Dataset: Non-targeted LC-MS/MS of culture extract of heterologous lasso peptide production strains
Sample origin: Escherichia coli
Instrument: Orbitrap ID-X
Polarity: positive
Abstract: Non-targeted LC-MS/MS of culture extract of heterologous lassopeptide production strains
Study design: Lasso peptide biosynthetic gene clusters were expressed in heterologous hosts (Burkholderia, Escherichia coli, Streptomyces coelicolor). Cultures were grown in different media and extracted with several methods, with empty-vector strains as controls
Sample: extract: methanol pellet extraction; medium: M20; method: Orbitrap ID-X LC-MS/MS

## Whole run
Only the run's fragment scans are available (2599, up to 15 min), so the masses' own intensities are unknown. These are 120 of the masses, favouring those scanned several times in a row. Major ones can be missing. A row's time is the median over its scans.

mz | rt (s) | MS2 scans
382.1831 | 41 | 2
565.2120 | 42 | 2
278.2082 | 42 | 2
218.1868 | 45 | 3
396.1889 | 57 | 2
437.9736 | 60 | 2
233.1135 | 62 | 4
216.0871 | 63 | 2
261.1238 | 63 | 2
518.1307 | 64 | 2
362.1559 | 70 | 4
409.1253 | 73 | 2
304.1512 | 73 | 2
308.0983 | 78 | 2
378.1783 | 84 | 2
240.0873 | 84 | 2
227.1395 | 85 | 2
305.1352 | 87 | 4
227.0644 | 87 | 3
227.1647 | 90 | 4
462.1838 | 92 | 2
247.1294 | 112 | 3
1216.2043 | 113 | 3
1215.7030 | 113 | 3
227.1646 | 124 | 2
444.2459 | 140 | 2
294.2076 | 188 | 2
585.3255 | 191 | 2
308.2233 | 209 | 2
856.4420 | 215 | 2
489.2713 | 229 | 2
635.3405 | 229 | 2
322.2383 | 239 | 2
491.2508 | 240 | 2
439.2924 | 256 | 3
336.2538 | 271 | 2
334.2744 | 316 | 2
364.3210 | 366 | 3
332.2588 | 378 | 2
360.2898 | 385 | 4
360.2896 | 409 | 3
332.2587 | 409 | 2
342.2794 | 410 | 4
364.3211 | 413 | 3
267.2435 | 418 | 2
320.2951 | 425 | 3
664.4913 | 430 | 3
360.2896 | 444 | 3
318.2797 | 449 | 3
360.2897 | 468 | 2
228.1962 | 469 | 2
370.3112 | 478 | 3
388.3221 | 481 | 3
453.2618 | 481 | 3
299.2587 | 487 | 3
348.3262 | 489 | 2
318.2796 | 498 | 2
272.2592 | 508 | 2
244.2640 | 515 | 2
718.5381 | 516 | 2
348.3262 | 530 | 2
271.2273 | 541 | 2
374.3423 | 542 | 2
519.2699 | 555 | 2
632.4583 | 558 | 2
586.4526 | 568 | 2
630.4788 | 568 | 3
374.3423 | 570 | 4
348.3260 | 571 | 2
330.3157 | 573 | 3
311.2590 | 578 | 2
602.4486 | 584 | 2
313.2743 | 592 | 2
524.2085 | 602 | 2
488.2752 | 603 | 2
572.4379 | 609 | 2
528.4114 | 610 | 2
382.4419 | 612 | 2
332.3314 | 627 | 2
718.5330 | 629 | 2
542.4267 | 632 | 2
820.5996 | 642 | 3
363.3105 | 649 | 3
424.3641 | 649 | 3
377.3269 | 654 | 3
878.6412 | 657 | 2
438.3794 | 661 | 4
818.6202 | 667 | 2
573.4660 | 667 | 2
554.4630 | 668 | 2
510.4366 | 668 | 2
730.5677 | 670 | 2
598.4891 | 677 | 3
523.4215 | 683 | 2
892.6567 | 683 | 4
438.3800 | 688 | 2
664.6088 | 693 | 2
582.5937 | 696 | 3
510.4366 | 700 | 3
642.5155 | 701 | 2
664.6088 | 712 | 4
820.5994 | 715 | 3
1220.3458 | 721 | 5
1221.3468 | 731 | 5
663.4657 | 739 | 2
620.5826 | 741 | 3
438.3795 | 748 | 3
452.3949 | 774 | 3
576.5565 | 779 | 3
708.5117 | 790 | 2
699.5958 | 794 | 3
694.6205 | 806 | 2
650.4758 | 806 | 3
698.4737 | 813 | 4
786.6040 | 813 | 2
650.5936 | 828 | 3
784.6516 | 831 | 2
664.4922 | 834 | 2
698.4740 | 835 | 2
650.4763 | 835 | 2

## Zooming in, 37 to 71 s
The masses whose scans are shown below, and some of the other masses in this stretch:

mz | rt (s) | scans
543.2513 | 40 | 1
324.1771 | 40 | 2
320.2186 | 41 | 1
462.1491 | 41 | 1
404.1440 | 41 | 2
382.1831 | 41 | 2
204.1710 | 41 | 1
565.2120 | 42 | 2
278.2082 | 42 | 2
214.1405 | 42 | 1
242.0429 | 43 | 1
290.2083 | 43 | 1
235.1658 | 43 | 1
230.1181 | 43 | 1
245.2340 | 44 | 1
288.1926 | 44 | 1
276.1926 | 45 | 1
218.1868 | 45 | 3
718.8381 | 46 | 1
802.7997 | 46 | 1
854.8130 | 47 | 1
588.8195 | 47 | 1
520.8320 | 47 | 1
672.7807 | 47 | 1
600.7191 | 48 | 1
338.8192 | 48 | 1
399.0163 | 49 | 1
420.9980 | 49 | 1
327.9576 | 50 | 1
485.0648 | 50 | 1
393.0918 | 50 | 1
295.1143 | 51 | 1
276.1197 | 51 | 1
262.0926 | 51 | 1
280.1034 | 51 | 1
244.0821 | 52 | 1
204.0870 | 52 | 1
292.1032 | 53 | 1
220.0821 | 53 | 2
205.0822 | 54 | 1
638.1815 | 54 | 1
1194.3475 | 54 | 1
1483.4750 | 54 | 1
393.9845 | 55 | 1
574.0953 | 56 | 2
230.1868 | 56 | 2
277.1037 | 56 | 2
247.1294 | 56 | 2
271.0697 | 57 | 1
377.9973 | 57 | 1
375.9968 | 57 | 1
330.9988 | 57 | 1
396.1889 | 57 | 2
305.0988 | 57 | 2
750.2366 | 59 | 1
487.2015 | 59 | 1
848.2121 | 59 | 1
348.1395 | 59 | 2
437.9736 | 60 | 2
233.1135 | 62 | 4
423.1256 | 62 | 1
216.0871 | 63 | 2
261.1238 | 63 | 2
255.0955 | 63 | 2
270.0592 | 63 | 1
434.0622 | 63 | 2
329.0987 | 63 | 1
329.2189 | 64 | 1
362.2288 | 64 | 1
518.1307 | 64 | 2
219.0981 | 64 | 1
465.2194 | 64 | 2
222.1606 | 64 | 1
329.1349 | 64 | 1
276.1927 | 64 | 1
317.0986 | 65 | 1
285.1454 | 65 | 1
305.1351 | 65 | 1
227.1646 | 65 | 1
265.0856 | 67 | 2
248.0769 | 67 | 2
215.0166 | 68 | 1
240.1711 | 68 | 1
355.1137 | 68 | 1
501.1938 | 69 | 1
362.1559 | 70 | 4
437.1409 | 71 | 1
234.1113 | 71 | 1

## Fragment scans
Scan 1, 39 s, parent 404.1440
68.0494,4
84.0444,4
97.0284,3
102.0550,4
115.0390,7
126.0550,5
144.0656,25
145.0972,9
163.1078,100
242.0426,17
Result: By mass alone: 163.1078 C6H15N2O3+, 145.0972 C6H13N2O2+, 144.0656 C6H10NO3+, 115.0390 C5H7O3+. Tentative formulas, best first: C12H27N3O10P+ 0.31. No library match.

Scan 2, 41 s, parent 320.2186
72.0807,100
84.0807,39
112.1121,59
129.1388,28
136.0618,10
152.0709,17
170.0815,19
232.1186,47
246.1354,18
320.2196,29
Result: By mass alone: 170.0815 C8H12NO3+, 136.0618 C5H6N5+, 129.1388 C7H17N2+, 112.1121 C7H14N+, 84.0807 C5H10N+, 72.0807 C4H10N+. Commonly read as 84.0807 (lysine or pipecolate immonium), though other structures fit. Tentative formulas, best first: C14H30N3O5+ 0.20. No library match. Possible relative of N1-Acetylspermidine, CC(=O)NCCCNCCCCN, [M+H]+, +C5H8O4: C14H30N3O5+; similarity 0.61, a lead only.

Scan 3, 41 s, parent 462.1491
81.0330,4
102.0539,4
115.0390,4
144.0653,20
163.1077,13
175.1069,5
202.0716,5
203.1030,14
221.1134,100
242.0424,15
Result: By mass alone: 163.1077 C6H15N2O3+, 144.0653 C6H10NO3+. Formula: undetermined. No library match.

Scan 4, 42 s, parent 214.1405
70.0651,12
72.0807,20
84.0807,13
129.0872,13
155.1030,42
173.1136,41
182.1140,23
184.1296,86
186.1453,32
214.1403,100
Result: Mass differences fit CO to 186.1453, CH2O to 184.1296, CH4O to 182.1140. By mass alone: 72.0807 C4H10N+. Formula: undetermined. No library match.

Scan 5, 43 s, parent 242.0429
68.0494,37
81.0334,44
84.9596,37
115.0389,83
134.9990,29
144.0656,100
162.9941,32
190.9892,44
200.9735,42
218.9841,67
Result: Composition C6H13NO7P+; not identified further. Confidence 0.91.
Assigned peaks:
  m/z 68.0494 C4H6N+
  m/z 81.0334 C5H5O+
  m/z 115.0389 C5H7O3+
  m/z 144.0656 C6H10NO3+

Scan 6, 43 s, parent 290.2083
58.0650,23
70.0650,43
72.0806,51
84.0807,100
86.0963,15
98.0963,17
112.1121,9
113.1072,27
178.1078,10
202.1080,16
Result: By mass alone: 113.1072 C6H13N2+, 112.1121 C7H14N+, 98.0963 C6H12N+, 86.0963 C5H12N+, 84.0807 C5H10N+, 72.0806 C4H10N+, 70.0650 C4H8N+, 58.0650 C3H8N+. Commonly read as 84.0807 (lysine or pipecolate immonium), 70.0650 (proline immonium), though other structures fit. Tentative formulas, best first: C13H28N3O4+ 0.15. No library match.

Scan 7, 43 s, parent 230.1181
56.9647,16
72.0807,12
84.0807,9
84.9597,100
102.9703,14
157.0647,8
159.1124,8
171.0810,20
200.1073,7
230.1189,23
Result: By mass alone: 84.0807 C5H10N+, 72.0807 C4H10N+. Formula: undetermined. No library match.

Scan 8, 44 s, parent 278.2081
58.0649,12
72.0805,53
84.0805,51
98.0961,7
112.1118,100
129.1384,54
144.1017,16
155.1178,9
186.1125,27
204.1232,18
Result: C12H28N3O4+; most likely C12H27N3O4 as [M+H]+. No structure assigned. Confidence 0.93.
Assigned peaks:
  m/z 58.0649 C3H8N+
  m/z 72.0805 C4H10N+
  m/z 84.0805 C5H10N+
  m/z 98.0961 C6H12N+
  m/z 112.1118 C7H14N+
  m/z 129.1384 C7H17N2+
  m/z 144.1017 C7H14NO2+
  m/z 186.1125 C9H16NO3+
  m/z 204.1232 C9H18NO4+

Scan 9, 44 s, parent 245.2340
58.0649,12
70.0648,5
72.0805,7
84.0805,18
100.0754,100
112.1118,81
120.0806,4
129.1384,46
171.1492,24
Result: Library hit: N1-acetylspermine; C12H28N4O; [M+H]+; CC(=O)NCCCNCCCCNCCCN.
Assigned peaks:
  m/z 58.0649 C3H8N+
  m/z 72.0805 C4H10N+
  m/z 84.0805 C5H10N+
  m/z 100.0754 C5H10NO+ (*CCCNC(C)=O)
  m/z 112.1118 C7H14N+
  m/z 129.1384 C7H17N2+ (*CCCCNCCCN)
  m/z 171.1492 C9H19N2O+ (*CCCCNCCCNC(C)=O)

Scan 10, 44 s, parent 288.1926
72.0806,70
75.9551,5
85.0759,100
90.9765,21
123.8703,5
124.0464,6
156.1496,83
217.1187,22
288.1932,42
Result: Mass differences fit C5H8O4 to 156.1496. Tentative formulas, best first: C13H26N3O4+ 0.57. If right, neutral C13H25N3O4, [M+H]+. Assuming C13H26N3O4+: fragment formulas: 217.1187 C9H17N2O4+, 156.1496 C8H18N3+, 85.0759 C4H9N2+, 72.0806 C4H10N+. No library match.

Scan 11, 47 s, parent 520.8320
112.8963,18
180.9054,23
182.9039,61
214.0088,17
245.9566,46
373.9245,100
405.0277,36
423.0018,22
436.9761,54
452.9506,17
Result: Likely inorganic or metal-containing ion. Confidence 0.65.

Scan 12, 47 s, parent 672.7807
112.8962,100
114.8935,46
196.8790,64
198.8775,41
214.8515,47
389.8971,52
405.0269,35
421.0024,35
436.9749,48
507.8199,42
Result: Likely inorganic or metal-containing ion. Confidence 0.65.

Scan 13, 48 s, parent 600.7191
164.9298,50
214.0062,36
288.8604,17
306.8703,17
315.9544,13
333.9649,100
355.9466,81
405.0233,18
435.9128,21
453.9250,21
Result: Likely inorganic or metal-containing ion. Confidence 0.65.

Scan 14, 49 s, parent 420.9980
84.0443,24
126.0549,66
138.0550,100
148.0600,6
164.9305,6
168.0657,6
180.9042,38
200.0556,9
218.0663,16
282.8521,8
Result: By mass alone: 168.0657 C8H10NO3+, 138.0550 C7H8NO2+, 126.0549 C6H8NO2+, 84.0443 C4H6NO+. Commonly read as 84.0443 (glutamate or glutamine fragment), though other structures fit. Formula: undetermined. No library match.

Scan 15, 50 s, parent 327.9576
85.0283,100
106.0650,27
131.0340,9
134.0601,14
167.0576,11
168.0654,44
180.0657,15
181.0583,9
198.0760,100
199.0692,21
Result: By mass alone: 106.0650 C7H8N+, 85.0283 C4H5O2+. Formula: undetermined. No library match.

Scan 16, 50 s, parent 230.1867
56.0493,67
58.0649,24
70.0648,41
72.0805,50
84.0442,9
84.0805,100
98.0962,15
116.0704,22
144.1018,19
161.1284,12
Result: Best ion formula, uncertain: C11H24N3O2+. Confidence 0.79.
Assigned peaks:
  m/z 56.0493 C3H6N+
  m/z 58.0649 C3H8N+
  m/z 70.0648 C4H8N+
  m/z 72.0805 C4H10N+
  m/z 84.0442 C4H6NO+
  m/z 84.0805 C5H10N+
  m/z 98.0962 C6H12N+
  m/z 116.0704 C5H10NO2+
  m/z 144.1018 C7H14NO2+
  m/z 161.1284 C7H17N2O2+

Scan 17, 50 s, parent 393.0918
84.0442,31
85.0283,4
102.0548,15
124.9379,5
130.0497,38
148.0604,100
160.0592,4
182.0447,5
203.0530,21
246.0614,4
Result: By mass alone: 148.0604 C5H10NO4+, 130.0497 C5H8NO3+, 102.0548 C4H8NO2+, 84.0442 C4H6NO+. Commonly read as 84.0442 (glutamate or glutamine fragment), though other structures fit. Formula: undetermined. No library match.

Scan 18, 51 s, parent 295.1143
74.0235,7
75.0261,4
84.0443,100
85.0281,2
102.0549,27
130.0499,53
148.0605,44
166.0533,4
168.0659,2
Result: Composition C10H19N2O8+; not identified further. Confidence 1.00. Class: Carboxylic acids and derivatives.
Assigned peaks:
  m/z 74.0235 C2H4NO2+
  m/z 84.0443 C4H6NO+
  m/z 102.0549 C4H8NO2+
  m/z 130.0499 C5H8NO3+
  m/z 148.0605 C5H10NO4+

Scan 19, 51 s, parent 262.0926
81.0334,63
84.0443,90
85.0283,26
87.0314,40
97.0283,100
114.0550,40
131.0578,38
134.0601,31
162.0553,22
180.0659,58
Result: Composition C10H16NO7+; not identified further. Confidence 0.99.
Assigned peaks:
  m/z 81.0334 C5H5O+
  m/z 84.0443 C4H6NO+
  m/z 85.0283 C4H5O2+
  m/z 97.0283 C5H5O2+
  m/z 114.0550 C5H8NO2+
  m/z 134.0601 C8H8NO+
  m/z 162.0553 C9H8NO2+
  m/z 180.0659 C9H10NO3+
Chance of each structure for C10H15NO7 [M+H]+:
  0.07 O=C(O)C1CCC(=O)N1CC1(O)OCC(O)C1O (in silico)
  0.07 O=C(O)CCC(C(=O)O)N1CC(O)CC1C(=O)O
  0.03 O=C(O)C1CCC(=O)N1CC1OC(O)C(O)C1O (in silico)
  0.83 not listed

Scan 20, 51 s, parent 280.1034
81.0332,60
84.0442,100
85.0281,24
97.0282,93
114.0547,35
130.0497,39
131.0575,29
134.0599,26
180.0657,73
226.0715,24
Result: C10H18NO8+; most likely C10H17NO8 as [M+H]+. No structure assigned. Confidence 0.96. Class: Carboxylic acids and derivatives.
Assigned peaks:
  m/z 81.0332 C5H5O+
  m/z 84.0442 C4H6NO+
  m/z 85.0281 C4H5O2+
  m/z 97.0282 C5H5O2+
  m/z 114.0547 C5H8NO2+
  m/z 130.0497 C5H8NO3+
  m/z 134.0599 C8H8NO+
  m/z 180.0657 C9H10NO3+
  m/z 226.0715 C10H12NO5+
Chance of each structure for C10H17NO8 [M+H]+:
  0.07 O=C(O)CCC(NCC1(O)OCC(O)C1O)C(=O)O (in silico)
  0.04 O=C(O)CCC(NCC(=O)C(O)C(O)CO)C(=O)O (in silico)
  0.04 NC(CCC(=O)O)C(=O)OCC1OC(O)C(O)C1O
  0.85 not listed

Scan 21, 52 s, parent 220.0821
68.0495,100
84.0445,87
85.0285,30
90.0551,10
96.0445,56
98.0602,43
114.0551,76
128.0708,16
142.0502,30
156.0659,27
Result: C8H14NO6+; most likely C8H13NO6 as [M+H]+. No structure assigned. Confidence 1.00. Class: Carboxylic acids and derivatives.
Assigned peaks:
  m/z 68.0495 C4H6N+
  m/z 84.0445 C4H6NO+
  m/z 85.0285 C4H5O2+
  m/z 90.0551 C3H8NO2+
  m/z 96.0445 C5H6NO+
  m/z 98.0602 C5H8NO+
  m/z 114.0551 C5H8NO2+
  m/z 128.0708 C6H10NO2+
  m/z 142.0502 C6H8NO3+
  m/z 156.0659 C7H10NO3+
Chance of each structure for C8H13NO6 [M+H]+:
  0.37 2-[(2-methoxyacetyl)amino]pentanedioic acid, COCC(=O)NC(CCC(=O)O)C(=O)O
  0.63 not listed

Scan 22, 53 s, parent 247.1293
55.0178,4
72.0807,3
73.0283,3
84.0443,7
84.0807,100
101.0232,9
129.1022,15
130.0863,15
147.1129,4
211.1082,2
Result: Tentatively 6-amino-2-(3-carboxypropanoylamino)hexanoic acid, NCCCCC(NC(=O)CCC(=O)O)C(=O)O (C10H18N2O5, [M+H]+). Confidence 0.70.
Assigned peaks:
  m/z 84.0443 C4H6NO+
  m/z 84.0807 C5H10N+
  m/z 101.0232 C4H5O3+
  m/z 129.1022 C6H13N2O+
  m/z 130.0863 C6H12NO2+
Chance of each structure for C10H18N2O5 [M+H]+:
  0.70 6-amino-2-(3-carboxypropanoylamino)hexanoic acid, NCCCCC(NC(=O)CCC(=O)O)C(=O)O
  0.30 not listed

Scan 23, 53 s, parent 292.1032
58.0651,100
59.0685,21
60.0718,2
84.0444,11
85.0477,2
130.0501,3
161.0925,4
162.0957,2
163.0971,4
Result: Best ion formula, uncertain: C11H18NO8+. Confidence 0.67.
Assigned peaks:
  m/z 58.0651 C3H8N+
  m/z 84.0444 C4H6NO+

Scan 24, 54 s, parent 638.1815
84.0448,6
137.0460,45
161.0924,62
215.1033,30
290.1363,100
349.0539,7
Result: By mass alone: 161.0924 C6H13N2O3+, 84.0448 C4H6NO+. Tentative formulas, best first: C23H28N9O13+ 0.09. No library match.

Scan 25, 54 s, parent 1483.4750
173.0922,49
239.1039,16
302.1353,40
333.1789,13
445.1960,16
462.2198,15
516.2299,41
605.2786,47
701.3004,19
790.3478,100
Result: By mass alone: 173.0922 C7H13N2O3+. Formula: undetermined. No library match.

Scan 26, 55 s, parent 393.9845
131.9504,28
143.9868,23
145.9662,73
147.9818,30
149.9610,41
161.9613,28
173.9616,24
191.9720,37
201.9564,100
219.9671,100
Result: Likely inorganic or metal-containing ion. Confidence 0.80.

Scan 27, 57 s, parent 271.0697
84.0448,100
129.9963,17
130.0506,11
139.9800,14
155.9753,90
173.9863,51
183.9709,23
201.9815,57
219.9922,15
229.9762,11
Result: Composition C9H16KN2O5+; not identified further. This ion alone may not settle the call. Much of the strong signal is not assigned to this ion.

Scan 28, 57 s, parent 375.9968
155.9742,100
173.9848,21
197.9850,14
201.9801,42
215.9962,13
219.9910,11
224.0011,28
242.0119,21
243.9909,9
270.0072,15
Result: Tentative formulas, best first: C12H10NO11S+ 0.09. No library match.

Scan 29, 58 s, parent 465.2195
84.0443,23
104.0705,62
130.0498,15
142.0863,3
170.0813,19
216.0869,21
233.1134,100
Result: Likely gamma-Glutamyl-2-aminobutyric acid, CCC(NC(=O)CCC(N)C(=O)O)C(=O)O (C9H16N2O5, [2M+H]+). Confidence 0.75. Class: Carboxylic acids and derivatives. This ion alone may not settle the call.
Assigned peaks:
  m/z 84.0443 C4H6NO+
  m/z 104.0705 C4H10NO2+
  m/z 130.0498 C5H8NO3+
  m/z 170.0813 C8H12NO3+
  m/z 216.0869 C9H14NO5+ (*C(CCC(=O)NC(CC)C(=O)O)C(=O)O)
  m/z 233.1134 C9H17N2O5+

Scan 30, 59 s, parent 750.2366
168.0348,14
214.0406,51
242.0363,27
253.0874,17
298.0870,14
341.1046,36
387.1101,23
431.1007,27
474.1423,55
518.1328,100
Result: Tentative formulas, best first: C34H44N3O12S2+ 0.11. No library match.

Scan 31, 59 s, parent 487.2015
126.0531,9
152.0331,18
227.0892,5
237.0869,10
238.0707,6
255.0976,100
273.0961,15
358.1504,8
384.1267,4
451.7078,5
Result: Likely gamma-Glutamyl-2-aminobutyric acid, CCC(NC(=O)CCC(N)C(=O)O)C(=O)O (C9H16N2O5, [2M+Na]+). Confidence 0.77. Class: Carboxylic acids and derivatives. This ion alone may not settle the call.
Assigned peaks:
  m/z 126.0531 C4H9NNaO2+
  m/z 237.0869 C11H13N2O4+
  m/z 238.0707 C11H12NO5+
  m/z 255.0976 C11H15N2O5+
  m/z 273.0961 C12H17O7+
  m/z 358.1504 C16H24NO8+
  m/z 384.1267 C15H23NNaO9+

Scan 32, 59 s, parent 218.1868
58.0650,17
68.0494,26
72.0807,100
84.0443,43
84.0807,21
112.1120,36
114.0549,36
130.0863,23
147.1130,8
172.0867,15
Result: C10H24N3O2+; most likely C10H23N3O2 as [M+H]+. No structure assigned. Confidence 0.99.
Assigned peaks:
  m/z 58.0650 C3H8N+
  m/z 68.0494 C4H6N+
  m/z 72.0807 C4H10N+
  m/z 84.0443 C4H6NO+
  m/z 84.0807 C5H10N+
  m/z 112.1120 C7H14N+
  m/z 114.0549 C5H8NO2+
  m/z 130.0863 C6H12NO2+
  m/z 147.1130 C6H15N2O2+

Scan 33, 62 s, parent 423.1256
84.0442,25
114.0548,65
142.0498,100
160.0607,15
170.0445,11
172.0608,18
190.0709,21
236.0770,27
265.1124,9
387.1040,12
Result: Mass differences fit 2 H2O to 387.1040. Tentative formulas, best first: C15H23N2O12+ 0.66. If right, neutral C15H22N2O12, [M+H]+. Assuming C15H23N2O12+: fragment formulas: 387.1040 C15H19N2O10+, 236.0770 C8H14NO7+, 190.0709 C7H12NO5+, 172.0608 C7H10NO4+, 170.0445 C7H8NO4+, 160.0607 C6H10NO4+, 142.0498 C6H8NO3+, 114.0548 C5H8NO2+, 84.0442 C4H6NO+. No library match.

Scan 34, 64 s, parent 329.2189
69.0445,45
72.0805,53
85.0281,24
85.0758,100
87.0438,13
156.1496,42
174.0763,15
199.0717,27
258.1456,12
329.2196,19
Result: Best ion formula, uncertain: C15H29N4O4+. Confidence 0.64.
Assigned peaks:
  m/z 69.0445 C3H5N2+
  m/z 72.0805 C4H10N+
  m/z 85.0281 C4H5O2+
  m/z 85.0758 C4H9N2+
  m/z 87.0438 C4H7O2+
  m/z 156.1496 C8H18N3+
  m/z 174.0763 C7H12NO4+
  m/z 199.0717 C8H11N2O4+
  m/z 258.1456 C11H20N3O4+
  m/z 329.2196 C15H29N4O4+ (precursor)

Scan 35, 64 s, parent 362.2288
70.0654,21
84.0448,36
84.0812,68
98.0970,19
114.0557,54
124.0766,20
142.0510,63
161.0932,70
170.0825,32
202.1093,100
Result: By mass alone: 98.0970 C6H12N+, 84.0812 C5H10N+, 84.0448 C4H6NO+, 70.0654 C4H8N+. Commonly read as 84.0812 (lysine or pipecolate immonium), 84.0448 (glutamate or glutamine fragment), 70.0654 (proline immonium), though other structures fit. Formula: undetermined. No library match.

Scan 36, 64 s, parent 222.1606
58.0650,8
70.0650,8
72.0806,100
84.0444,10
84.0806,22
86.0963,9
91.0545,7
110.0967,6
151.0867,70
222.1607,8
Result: Composition C12H20N3O+; not identified further. Confidence 0.97.
Assigned peaks:
  m/z 58.0650 C3H8N+
  m/z 70.0650 C4H8N+
  m/z 72.0806 C4H10N+
  m/z 84.0444 C4H6NO+
  m/z 84.0806 C5H10N+
  m/z 86.0963 C5H12N+
  m/z 91.0545 C7H7+
  m/z 110.0967 C7H12N+
  m/z 151.0867 C8H11N2O+
  m/z 222.1607 C12H20N3O+ (precursor)

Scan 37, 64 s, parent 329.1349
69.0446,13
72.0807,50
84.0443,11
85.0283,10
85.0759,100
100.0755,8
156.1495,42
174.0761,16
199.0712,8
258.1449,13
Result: By mass alone: 174.0761 C7H12NO4+, 100.0755 C5H10NO+, 85.0759 C4H9N2+, 85.0283 C4H5O2+, 84.0443 C4H6NO+, 72.0807 C4H10N+, 69.0446 C3H5N2+. Formula: undetermined. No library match.

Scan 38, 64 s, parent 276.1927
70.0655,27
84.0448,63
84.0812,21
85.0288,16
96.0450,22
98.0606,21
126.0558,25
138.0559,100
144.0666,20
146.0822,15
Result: By mass alone: 98.0606 C5H8NO+, 96.0450 C5H6NO+, 85.0288 C4H5O2+, 84.0812 C5H10N+, 84.0448 C4H6NO+, 70.0655 C4H8N+. Commonly read as 84.0812 (lysine or pipecolate immonium), 84.0448 (glutamate or glutamine fragment), 70.0655 (proline immonium), though other structures fit. Formula: undetermined. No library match.

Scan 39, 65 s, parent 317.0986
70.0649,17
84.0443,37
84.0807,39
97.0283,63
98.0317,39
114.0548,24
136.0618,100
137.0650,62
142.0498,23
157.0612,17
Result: Best ion formula, uncertain: C12H17N2O8+. This spectrum alone may not be enough to confirm it. Confidence 0.78.
Assigned peaks:
  m/z 70.0649 C4H8N+
  m/z 84.0443 C4H6NO+
  m/z 84.0807 C5H10N+
  m/z 97.0283 C5H5O2+
  m/z 114.0548 C5H8NO2+
  m/z 142.0498 C6H8NO3+
  m/z 157.0612 C6H9N2O3+
Chance of each structure for C12H16N2O8 [M+H]+:
  0.12 O=C(O)CCC(NC(=O)CN1C(=O)CCC1C(=O)O)C(=O)O (in silico)
  0.03 O=C(O)CCC(NC(=O)C1CCC(=O)N1CC(=O)O)C(=O)O (in silico)
  0.85 not listed

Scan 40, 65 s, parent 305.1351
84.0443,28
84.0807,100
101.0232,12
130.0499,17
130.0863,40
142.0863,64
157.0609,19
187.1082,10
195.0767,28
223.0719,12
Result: C12H21N2O7+; most likely C12H20N2O7 as [M+H]+. No structure assigned. Confidence 1.00. Class: Carboxylic acids and derivatives.
Assigned peaks:
  m/z 84.0443 C4H6NO+
  m/z 84.0807 C5H10N+
  m/z 101.0232 C4H5O3+
  m/z 130.0499 C5H8NO3+
  m/z 130.0863 C6H12NO2+
  m/z 142.0863 C7H12NO2+
  m/z 157.0609 C6H9N2O3+
  m/z 187.1082 C8H15N2O3+
  m/z 195.0767 C9H11N2O3+
  m/z 223.0719 C10H11N2O4+

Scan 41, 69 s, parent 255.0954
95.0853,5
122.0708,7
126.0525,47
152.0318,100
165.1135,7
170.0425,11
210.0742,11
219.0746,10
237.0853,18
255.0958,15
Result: Elutes with scan 29, and together they fit one molecule, C9H16N2O5, as [2M+H]+ there and [M+Na]+ here. The ion is then C9H16N2NaO5+.
Assigned peaks:
  m/z 95.0853 C7H11+
  m/z 126.0525 C4H9NNaO2+
  m/z 152.0318 C5H7NNaO3+
  m/z 170.0425 C5H9NNaO4+
  m/z 210.0742 C8H13NNaO4+
  m/z 237.0853 C9H14N2NaO4+
  m/z 255.0958 C9H16N2NaO5+ (precursor)
Chance of each structure for C9H16N2O5 [M+Na]+:
  0.19 gamma-Glutamyl-2-aminobutyric acid, CCC(NC(=O)CCC(N)C(=O)O)C(=O)O
  0.14 gamma-Glutamyl-GABA, NC(CCC(=O)NCCCC(=O)O)C(=O)O
  0.67 not listed

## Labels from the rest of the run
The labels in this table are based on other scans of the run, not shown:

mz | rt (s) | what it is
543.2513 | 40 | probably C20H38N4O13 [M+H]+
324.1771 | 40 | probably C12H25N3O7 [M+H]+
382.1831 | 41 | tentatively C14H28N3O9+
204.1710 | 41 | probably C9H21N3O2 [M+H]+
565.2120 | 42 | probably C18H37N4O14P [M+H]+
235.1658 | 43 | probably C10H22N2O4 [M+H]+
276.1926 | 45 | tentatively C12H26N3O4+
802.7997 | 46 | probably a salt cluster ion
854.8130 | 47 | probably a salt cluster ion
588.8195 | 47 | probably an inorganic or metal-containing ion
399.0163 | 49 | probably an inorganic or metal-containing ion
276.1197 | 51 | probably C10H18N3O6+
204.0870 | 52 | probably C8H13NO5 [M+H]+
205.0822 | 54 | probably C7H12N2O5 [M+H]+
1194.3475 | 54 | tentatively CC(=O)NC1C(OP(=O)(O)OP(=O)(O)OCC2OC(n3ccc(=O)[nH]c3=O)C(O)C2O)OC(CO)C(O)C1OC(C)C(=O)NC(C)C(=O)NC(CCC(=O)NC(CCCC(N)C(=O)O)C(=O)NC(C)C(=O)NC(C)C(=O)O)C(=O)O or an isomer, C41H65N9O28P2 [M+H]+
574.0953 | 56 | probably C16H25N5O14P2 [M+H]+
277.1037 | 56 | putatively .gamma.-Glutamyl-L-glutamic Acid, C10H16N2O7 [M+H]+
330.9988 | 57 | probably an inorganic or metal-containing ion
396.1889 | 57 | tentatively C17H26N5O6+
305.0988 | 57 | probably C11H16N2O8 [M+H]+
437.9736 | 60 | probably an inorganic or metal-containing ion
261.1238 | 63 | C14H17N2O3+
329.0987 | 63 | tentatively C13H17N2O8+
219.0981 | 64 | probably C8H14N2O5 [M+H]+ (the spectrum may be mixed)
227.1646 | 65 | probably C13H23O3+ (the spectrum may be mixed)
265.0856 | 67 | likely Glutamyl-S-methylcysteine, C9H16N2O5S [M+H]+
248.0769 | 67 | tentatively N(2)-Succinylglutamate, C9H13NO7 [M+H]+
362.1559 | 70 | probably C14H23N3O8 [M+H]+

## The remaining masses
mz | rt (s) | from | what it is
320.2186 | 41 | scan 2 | unknown
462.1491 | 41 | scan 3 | unknown
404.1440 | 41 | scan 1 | unknown
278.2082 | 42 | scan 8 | probably C12H27N3O4 [M+H]+
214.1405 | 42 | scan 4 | unknown
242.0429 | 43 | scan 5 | C6H13NO7P+
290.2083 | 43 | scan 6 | unknown
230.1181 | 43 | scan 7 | unknown
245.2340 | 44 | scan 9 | putatively N1-acetylspermine, C12H28N4O [M+H]+
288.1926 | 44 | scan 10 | unknown
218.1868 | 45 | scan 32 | probably C10H23N3O2 [M+H]+
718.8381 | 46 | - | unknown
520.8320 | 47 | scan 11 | probably an inorganic or metal-containing ion
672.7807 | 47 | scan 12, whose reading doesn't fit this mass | unknown
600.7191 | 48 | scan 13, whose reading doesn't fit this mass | unknown
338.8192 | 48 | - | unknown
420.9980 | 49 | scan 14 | unknown
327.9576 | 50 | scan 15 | unknown
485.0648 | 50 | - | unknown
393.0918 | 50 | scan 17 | unknown
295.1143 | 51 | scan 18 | C10H19N2O8+
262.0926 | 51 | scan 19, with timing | probably [M+H-H2O]+ of the molecule that gives 280.1034 (C10H17NO8)
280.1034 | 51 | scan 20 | probably C10H17NO8 [M+H]+
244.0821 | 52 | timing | probably [M+H-2H2O]+ of the molecule that gives 280.1034 (C10H17NO8)
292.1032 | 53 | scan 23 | tentatively C11H18NO8+
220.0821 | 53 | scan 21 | probably C8H13NO6 [M+H]+
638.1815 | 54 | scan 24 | unknown
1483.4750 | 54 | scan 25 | unknown
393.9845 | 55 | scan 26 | probably an inorganic or metal-containing ion
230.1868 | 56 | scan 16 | tentatively C11H24N3O2+
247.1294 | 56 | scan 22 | tentatively 6-amino-2-(3-carboxypropanoylamino)hexanoic acid, C10H18N2O5 [M+H]+
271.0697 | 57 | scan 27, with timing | probably [M+K]+ of the molecule that gives 487.2015 (likely gamma-Glutamyl-2-aminobutyric acid)
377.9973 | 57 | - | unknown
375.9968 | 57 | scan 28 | unknown
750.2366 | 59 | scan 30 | unknown
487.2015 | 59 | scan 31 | likely gamma-Glutamyl-2-aminobutyric acid, C9H16N2O5 [2M+Na]+
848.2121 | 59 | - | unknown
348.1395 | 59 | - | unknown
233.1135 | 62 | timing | probably [M+H]+ of the molecule that gives 465.2194 (likely gamma-Glutamyl-2-aminobutyric acid)
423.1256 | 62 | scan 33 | unknown
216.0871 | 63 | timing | probably [M+H-NH3]+ of the molecule that gives 465.2194 (likely gamma-Glutamyl-2-aminobutyric acid)
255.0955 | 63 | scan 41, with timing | probably [M+Na]+ of the molecule that gives 465.2194 (likely gamma-Glutamyl-2-aminobutyric acid)
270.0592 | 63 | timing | probably [M+Na]+ of the molecule that gives 248.0769 (tentatively N(2)-Succinylglutamate)
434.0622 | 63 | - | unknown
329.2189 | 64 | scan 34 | tentatively C15H29N4O4+
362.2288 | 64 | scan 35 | unknown
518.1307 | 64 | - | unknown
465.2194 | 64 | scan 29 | likely gamma-Glutamyl-2-aminobutyric acid, C9H16N2O5 [2M+H]+
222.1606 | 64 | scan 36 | C12H20N3O+
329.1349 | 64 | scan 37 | unknown
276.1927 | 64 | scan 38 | unknown
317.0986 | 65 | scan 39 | tentatively C12H17N2O8+
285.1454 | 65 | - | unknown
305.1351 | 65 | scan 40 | probably C12H20N2O7 [M+H]+
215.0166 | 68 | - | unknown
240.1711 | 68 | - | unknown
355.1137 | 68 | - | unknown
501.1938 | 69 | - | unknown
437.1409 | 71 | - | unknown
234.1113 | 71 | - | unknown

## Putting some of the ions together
- At 51 s, 3 masses probably come from one molecule, C10H17NO8: 280.1034 [M+H]+, 262.0926 [M+H-H2O]+ and 244.0821 [M+H-2H2O]+.
- At 59 s, 2 masses probably come from one molecule, likely gamma-Glutamyl-2-aminobutyric acid (C9H16N2O5): 487.2015 [2M+Na]+ and 271.0697 [M+K]+.
- At 64 s, 4 masses probably come from one molecule, likely gamma-Glutamyl-2-aminobutyric acid (C9H16N2O5): 465.2194 [2M+H]+, 233.1135 [M+H]+, 255.0955 [M+Na]+ and 216.0871 [M+H-NH3]+.
- At 67 s, 2 masses probably come from one molecule, tentatively N(2)-Succinylglutamate (C9H13NO7): 248.0769 [M+H]+ and 270.0592 [M+Na]+.